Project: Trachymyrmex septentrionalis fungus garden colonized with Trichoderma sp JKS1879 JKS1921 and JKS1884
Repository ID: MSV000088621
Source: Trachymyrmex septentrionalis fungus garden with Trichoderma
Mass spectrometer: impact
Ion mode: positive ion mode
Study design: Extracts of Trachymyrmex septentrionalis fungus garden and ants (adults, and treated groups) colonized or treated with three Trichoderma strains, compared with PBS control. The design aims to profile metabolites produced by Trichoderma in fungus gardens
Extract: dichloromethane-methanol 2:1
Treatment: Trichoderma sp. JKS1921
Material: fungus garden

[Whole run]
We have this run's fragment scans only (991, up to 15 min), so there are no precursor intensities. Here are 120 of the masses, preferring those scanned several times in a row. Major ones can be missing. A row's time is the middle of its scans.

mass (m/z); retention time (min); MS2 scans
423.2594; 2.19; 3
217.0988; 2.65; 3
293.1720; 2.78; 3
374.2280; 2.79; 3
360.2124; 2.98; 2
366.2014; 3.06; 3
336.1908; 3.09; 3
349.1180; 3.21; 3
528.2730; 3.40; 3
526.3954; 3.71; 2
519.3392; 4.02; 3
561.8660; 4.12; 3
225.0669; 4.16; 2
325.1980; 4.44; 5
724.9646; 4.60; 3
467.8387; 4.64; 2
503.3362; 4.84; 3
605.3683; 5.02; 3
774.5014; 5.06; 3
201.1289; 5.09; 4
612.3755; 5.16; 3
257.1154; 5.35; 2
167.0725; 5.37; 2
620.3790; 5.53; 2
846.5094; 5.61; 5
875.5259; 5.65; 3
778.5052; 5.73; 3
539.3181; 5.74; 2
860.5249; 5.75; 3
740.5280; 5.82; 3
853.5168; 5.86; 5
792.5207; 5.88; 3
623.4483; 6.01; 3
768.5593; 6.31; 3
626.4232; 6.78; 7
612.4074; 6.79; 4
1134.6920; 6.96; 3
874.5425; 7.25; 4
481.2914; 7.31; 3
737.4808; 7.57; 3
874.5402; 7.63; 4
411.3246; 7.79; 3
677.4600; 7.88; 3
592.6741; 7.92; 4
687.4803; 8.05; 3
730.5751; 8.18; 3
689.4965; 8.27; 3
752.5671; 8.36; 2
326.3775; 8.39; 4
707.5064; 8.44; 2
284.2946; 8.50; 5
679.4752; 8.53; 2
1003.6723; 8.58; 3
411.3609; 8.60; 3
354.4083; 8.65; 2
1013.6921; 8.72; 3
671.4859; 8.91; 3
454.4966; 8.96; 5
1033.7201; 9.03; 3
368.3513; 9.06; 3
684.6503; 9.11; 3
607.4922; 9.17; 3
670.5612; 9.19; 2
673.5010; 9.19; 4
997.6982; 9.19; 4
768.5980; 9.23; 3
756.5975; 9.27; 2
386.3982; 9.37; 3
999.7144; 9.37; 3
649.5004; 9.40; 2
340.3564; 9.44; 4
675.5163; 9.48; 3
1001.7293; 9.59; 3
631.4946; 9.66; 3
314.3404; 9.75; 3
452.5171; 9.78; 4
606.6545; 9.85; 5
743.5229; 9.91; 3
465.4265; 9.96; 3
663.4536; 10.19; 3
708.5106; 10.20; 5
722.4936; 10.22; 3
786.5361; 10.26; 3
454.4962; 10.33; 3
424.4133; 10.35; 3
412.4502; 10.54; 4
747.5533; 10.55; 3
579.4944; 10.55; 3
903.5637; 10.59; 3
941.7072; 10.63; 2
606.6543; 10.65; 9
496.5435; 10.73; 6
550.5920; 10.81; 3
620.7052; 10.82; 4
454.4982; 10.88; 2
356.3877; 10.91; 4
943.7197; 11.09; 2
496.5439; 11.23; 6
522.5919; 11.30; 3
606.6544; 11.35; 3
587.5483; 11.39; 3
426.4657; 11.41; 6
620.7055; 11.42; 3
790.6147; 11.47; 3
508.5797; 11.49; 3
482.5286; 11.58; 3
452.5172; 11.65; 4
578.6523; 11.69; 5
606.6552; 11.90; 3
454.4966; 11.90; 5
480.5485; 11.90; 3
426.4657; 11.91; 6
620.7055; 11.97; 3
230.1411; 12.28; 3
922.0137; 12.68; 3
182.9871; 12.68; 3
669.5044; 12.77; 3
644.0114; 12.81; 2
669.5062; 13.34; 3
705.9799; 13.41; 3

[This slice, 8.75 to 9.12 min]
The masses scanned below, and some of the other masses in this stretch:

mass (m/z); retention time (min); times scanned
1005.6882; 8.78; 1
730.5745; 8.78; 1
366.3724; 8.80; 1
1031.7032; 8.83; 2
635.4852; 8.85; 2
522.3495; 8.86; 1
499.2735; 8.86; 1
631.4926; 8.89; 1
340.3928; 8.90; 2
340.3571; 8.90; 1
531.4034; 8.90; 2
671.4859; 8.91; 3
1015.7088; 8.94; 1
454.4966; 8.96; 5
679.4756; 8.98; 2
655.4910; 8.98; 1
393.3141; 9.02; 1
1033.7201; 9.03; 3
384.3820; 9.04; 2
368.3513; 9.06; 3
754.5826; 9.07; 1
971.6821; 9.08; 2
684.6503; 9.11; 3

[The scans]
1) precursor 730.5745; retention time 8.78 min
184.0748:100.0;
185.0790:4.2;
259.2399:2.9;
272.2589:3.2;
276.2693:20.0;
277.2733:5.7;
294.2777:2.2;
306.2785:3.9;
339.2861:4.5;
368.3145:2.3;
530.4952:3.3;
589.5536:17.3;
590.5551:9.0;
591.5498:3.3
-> Composition C41H81NO7P+; not identified further. Estimated probability 0.99. Likely class: Glycerophospholipids.
Assigned peaks: 184.0748 = C5H15NO4P+; 276.2693 = C19H34N+; 590.5551 = C38H72NO3+

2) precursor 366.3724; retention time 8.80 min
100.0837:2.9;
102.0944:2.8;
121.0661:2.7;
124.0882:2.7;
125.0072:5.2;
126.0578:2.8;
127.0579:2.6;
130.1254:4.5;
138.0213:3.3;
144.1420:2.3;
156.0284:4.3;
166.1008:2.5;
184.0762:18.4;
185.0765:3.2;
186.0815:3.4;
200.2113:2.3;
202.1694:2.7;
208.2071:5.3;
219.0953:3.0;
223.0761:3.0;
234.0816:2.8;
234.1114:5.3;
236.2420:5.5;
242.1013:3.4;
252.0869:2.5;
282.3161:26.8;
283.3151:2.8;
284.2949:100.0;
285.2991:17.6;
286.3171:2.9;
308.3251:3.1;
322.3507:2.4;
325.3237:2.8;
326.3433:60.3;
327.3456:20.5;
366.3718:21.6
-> Likely N-cyclohexyloctadecanamide, CCCCCCCCCCCCCCCCCC(=O)NC1CCCCC1 or a close isomer (C24H47NO, [M+H]+). A better scan would help confirm this. Estimated probability 0.73.
Assigned peaks: 208.2071 = C14H26N+; 282.3161 = C19H40N+ loss of C5H8O; 284.2949 = C18H38NO+ loss of C6H10; 326.3433 = C21H44NO+ loss of C3H4; 366.3718 = C24H48NO+ (precursor)

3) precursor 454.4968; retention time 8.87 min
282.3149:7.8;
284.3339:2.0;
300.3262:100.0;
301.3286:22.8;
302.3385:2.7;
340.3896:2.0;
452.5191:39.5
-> Ion formula probably C30H64NO+. Estimated probability 0.81.
Assigned peaks: 282.3149 = C19H40N+; 300.3262 = C19H42NO+

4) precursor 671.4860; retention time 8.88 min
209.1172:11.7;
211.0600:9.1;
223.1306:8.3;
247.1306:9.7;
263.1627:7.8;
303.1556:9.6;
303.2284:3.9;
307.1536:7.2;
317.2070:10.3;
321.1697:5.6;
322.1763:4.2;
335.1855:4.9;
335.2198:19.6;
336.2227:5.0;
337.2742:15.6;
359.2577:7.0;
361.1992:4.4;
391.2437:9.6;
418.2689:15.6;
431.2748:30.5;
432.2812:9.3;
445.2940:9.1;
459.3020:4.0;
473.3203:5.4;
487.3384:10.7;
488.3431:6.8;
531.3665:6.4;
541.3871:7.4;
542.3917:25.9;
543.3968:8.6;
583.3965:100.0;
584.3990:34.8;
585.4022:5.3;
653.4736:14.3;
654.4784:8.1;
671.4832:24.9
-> Tentative formulas, best first: C36H67N2O9+ 0.12.

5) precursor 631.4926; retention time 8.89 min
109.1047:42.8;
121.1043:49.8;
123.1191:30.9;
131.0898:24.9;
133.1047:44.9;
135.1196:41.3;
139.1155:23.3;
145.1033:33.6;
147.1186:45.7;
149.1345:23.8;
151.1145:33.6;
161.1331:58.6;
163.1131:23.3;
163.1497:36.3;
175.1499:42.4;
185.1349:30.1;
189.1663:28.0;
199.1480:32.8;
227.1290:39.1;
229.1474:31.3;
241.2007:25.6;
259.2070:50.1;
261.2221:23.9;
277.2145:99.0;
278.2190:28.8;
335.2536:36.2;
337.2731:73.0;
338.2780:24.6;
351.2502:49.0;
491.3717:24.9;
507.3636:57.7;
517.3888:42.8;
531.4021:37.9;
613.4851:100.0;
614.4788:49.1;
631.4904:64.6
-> Tentative formulas, best first: C34H67N2O8+ 0.13. Losses from the precursor: H2O to 613.4851. By mass alone: 163.1497 C12H19+, 161.1331 C12H17+, 149.1345 C11H17+, 147.1186 C11H15+.

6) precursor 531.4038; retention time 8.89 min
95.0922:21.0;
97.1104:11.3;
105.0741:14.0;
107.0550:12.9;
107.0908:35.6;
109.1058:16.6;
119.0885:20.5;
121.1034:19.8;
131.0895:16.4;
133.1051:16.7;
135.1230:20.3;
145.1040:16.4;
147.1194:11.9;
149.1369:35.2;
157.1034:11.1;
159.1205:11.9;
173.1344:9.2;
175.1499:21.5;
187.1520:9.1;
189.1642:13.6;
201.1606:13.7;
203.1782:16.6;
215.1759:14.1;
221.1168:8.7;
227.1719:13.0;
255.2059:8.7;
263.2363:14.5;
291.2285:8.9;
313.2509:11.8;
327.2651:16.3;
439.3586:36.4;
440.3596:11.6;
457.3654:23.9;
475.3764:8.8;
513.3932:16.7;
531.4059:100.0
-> Composition C33H55O5+; not identified further. Much of the strong signal is not assigned to this ion.

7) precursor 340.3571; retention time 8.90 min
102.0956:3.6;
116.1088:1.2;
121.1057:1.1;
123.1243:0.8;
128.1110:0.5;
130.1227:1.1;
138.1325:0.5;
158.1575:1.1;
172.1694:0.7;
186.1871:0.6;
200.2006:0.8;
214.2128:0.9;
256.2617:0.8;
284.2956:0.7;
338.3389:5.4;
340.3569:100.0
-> Ion formula probably C22H46NO+. A better scan would help confirm this.

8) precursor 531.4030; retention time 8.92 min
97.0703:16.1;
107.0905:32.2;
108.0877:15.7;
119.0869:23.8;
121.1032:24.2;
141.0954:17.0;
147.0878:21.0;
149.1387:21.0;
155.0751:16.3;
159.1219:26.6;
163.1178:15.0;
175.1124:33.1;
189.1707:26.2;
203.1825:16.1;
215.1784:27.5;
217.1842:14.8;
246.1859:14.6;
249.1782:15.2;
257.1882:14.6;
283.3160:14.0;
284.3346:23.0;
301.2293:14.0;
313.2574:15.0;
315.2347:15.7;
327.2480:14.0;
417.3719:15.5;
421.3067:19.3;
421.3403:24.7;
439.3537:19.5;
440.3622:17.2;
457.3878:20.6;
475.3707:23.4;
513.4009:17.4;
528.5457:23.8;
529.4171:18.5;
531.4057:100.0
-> Composition C33H55O5+; not identified further. A better scan would help confirm this. Much of the strong signal is not assigned to this ion.

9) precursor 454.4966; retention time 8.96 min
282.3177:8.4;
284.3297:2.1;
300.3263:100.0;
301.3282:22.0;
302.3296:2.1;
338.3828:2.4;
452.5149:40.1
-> Ion formula probably C30H64NO+. Estimated probability 0.81.
Assigned peaks: 282.3177 = C19H40N+; 300.3263 = C19H42NO+

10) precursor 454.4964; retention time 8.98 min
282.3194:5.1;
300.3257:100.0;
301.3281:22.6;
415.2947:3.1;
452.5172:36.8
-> Ion formula probably C30H64NO+. Estimated probability 0.81.
Assigned peaks: 300.3257 = C19H42NO+

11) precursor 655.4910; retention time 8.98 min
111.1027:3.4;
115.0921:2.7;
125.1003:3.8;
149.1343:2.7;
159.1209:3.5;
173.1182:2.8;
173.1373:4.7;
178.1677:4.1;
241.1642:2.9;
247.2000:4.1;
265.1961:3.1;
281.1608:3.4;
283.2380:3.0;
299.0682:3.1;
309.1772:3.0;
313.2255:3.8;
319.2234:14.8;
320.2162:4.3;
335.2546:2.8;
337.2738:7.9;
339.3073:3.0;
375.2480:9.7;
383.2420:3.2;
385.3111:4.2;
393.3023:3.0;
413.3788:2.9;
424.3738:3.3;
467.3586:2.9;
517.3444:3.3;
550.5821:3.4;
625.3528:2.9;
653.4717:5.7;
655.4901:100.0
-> Ion formula probably C39H68NaO6+. A better scan would help confirm this.

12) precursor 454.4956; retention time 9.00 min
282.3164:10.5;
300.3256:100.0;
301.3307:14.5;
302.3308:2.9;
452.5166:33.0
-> Ion formula probably C30H64NO+. Estimated probability 0.81.
Assigned peaks: 282.3164 = C19H40N+; 300.3256 = C19H42NO+

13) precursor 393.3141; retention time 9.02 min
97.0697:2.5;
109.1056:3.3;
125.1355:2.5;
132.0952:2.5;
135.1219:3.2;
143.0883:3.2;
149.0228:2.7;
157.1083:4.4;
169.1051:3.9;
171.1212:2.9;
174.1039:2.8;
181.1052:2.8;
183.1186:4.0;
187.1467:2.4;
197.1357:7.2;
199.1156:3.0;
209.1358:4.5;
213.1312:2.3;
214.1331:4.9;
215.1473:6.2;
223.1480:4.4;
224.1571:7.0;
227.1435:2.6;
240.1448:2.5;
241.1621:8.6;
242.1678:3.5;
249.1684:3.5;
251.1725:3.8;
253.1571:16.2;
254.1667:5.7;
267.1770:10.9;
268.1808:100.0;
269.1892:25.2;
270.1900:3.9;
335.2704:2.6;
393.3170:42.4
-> Ion formula probably C28H41O+. A better scan would help confirm this.

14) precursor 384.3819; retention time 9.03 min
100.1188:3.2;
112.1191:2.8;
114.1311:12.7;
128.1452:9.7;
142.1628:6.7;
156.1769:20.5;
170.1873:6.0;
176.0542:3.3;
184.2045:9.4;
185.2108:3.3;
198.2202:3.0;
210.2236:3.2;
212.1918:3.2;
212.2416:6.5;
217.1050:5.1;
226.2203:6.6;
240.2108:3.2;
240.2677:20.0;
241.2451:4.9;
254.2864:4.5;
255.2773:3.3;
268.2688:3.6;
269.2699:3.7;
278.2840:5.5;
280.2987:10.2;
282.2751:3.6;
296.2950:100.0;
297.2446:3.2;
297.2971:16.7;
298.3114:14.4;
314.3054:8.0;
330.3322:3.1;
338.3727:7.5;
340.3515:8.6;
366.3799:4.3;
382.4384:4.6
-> Ion formula probably C24H50NO2+. A better scan would help confirm this. Estimated probability 0.83.
Assigned peaks: 128.1452 = C8H18N+; 254.2864 = C17H36N+; 296.2950 = C19H38NO+ loss of C5H12O; 298.3114 = C19H40NO+ loss of C5H10O; 314.3054 = C19H40NO2+ loss of C5H10

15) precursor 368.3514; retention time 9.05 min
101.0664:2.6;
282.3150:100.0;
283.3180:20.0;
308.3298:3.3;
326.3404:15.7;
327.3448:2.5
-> Ion formula probably C23H46NO2+. A better scan would help confirm this. Estimated probability 0.89.
Assigned peaks: 282.3150 = C19H40N+ loss of C4H6O2

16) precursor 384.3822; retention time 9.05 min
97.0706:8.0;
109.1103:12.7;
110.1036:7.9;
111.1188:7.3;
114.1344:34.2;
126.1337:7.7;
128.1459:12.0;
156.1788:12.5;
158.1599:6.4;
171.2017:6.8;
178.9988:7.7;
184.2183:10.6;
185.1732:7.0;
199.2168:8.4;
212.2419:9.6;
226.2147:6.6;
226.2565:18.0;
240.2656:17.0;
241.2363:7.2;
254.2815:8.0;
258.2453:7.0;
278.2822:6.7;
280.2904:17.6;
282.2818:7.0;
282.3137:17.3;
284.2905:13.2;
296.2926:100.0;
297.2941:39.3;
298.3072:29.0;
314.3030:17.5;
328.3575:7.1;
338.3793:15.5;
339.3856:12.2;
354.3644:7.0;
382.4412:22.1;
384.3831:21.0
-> Ion formula probably C24H50NO2+. Much of the strong signal is not assigned to this ion.

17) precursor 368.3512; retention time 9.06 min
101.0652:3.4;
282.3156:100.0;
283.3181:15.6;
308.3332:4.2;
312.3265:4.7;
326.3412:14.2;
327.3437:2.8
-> Composition C23H46NO2+; not identified further. Estimated probability 0.99.
Assigned peaks: 282.3156 = C19H40N+ loss of C4H6O2; 308.3332 = C21H42N+ loss of C2H4O2; 312.3265 = C20H42NO+ loss of C3H4O; 326.3412 = C21H44NO+ loss of C2H2O

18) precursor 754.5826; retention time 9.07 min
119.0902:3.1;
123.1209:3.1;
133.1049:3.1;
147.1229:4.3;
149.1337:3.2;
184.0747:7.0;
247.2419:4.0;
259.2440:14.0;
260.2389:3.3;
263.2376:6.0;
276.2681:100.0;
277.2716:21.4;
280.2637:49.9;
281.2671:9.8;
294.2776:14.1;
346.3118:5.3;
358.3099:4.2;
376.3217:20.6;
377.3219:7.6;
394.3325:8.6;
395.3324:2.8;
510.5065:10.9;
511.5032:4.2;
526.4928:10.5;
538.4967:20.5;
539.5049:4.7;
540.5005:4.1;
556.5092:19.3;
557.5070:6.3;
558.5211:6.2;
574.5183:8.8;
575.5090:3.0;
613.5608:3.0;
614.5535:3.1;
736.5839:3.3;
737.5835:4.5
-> C43H80NO9+; most likely C43H79NO9 as [M+H]+. No structure assigned. Estimated probability 0.98.
Assigned peaks: 259.2440 = C19H31+; 263.2376 = C18H31O+; 276.2681 = C19H34N+; 280.2637 = C18H34NO+; 346.3118 = C23H40NO+; 376.3217 = C24H42NO2+; 377.3219 = C28H41+; 394.3325 = C24H44NO3+; 510.5065 = C36H64N+; 539.5049 = C34H67O4+; 557.5070 = C41H65+

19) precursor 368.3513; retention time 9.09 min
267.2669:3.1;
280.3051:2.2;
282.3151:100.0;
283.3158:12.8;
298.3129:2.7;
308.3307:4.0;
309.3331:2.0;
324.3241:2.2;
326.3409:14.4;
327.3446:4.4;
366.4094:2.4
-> Composition C23H46NO2+; not identified further. Estimated probability 0.99.
Assigned peaks: 282.3151 = C19H40N+ loss of C4H6O2; 308.3307 = C21H42N+ loss of C2H4O2; 326.3409 = C21H44NO+ loss of C2H2O

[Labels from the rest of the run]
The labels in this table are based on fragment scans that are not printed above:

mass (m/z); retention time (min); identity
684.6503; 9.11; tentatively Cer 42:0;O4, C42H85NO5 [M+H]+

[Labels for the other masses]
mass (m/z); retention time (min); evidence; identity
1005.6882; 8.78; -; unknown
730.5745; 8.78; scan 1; C41H81NO7P+
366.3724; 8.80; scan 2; likely N-cyclohexyloctadecanamide or an isomer, C24H47NO [M+H]+, usually a lab contaminant
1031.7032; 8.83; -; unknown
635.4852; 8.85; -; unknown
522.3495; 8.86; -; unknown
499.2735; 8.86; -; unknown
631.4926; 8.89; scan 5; unknown
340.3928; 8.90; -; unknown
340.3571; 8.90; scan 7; tentatively C22H46NO+
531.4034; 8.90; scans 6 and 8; probably C33H55O5+ (the spectrum may be mixed)
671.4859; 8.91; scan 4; unknown
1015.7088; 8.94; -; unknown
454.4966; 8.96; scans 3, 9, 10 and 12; tentatively C30H64NO+
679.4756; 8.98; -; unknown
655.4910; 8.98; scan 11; tentatively C39H68NaO6+
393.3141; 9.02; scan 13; tentatively C28H41O+
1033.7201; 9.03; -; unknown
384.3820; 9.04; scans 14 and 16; tentatively C24H50NO2+
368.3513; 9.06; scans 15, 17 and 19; tentatively C23H46NO2+
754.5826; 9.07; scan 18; probably C43H79NO9 [M+H]+
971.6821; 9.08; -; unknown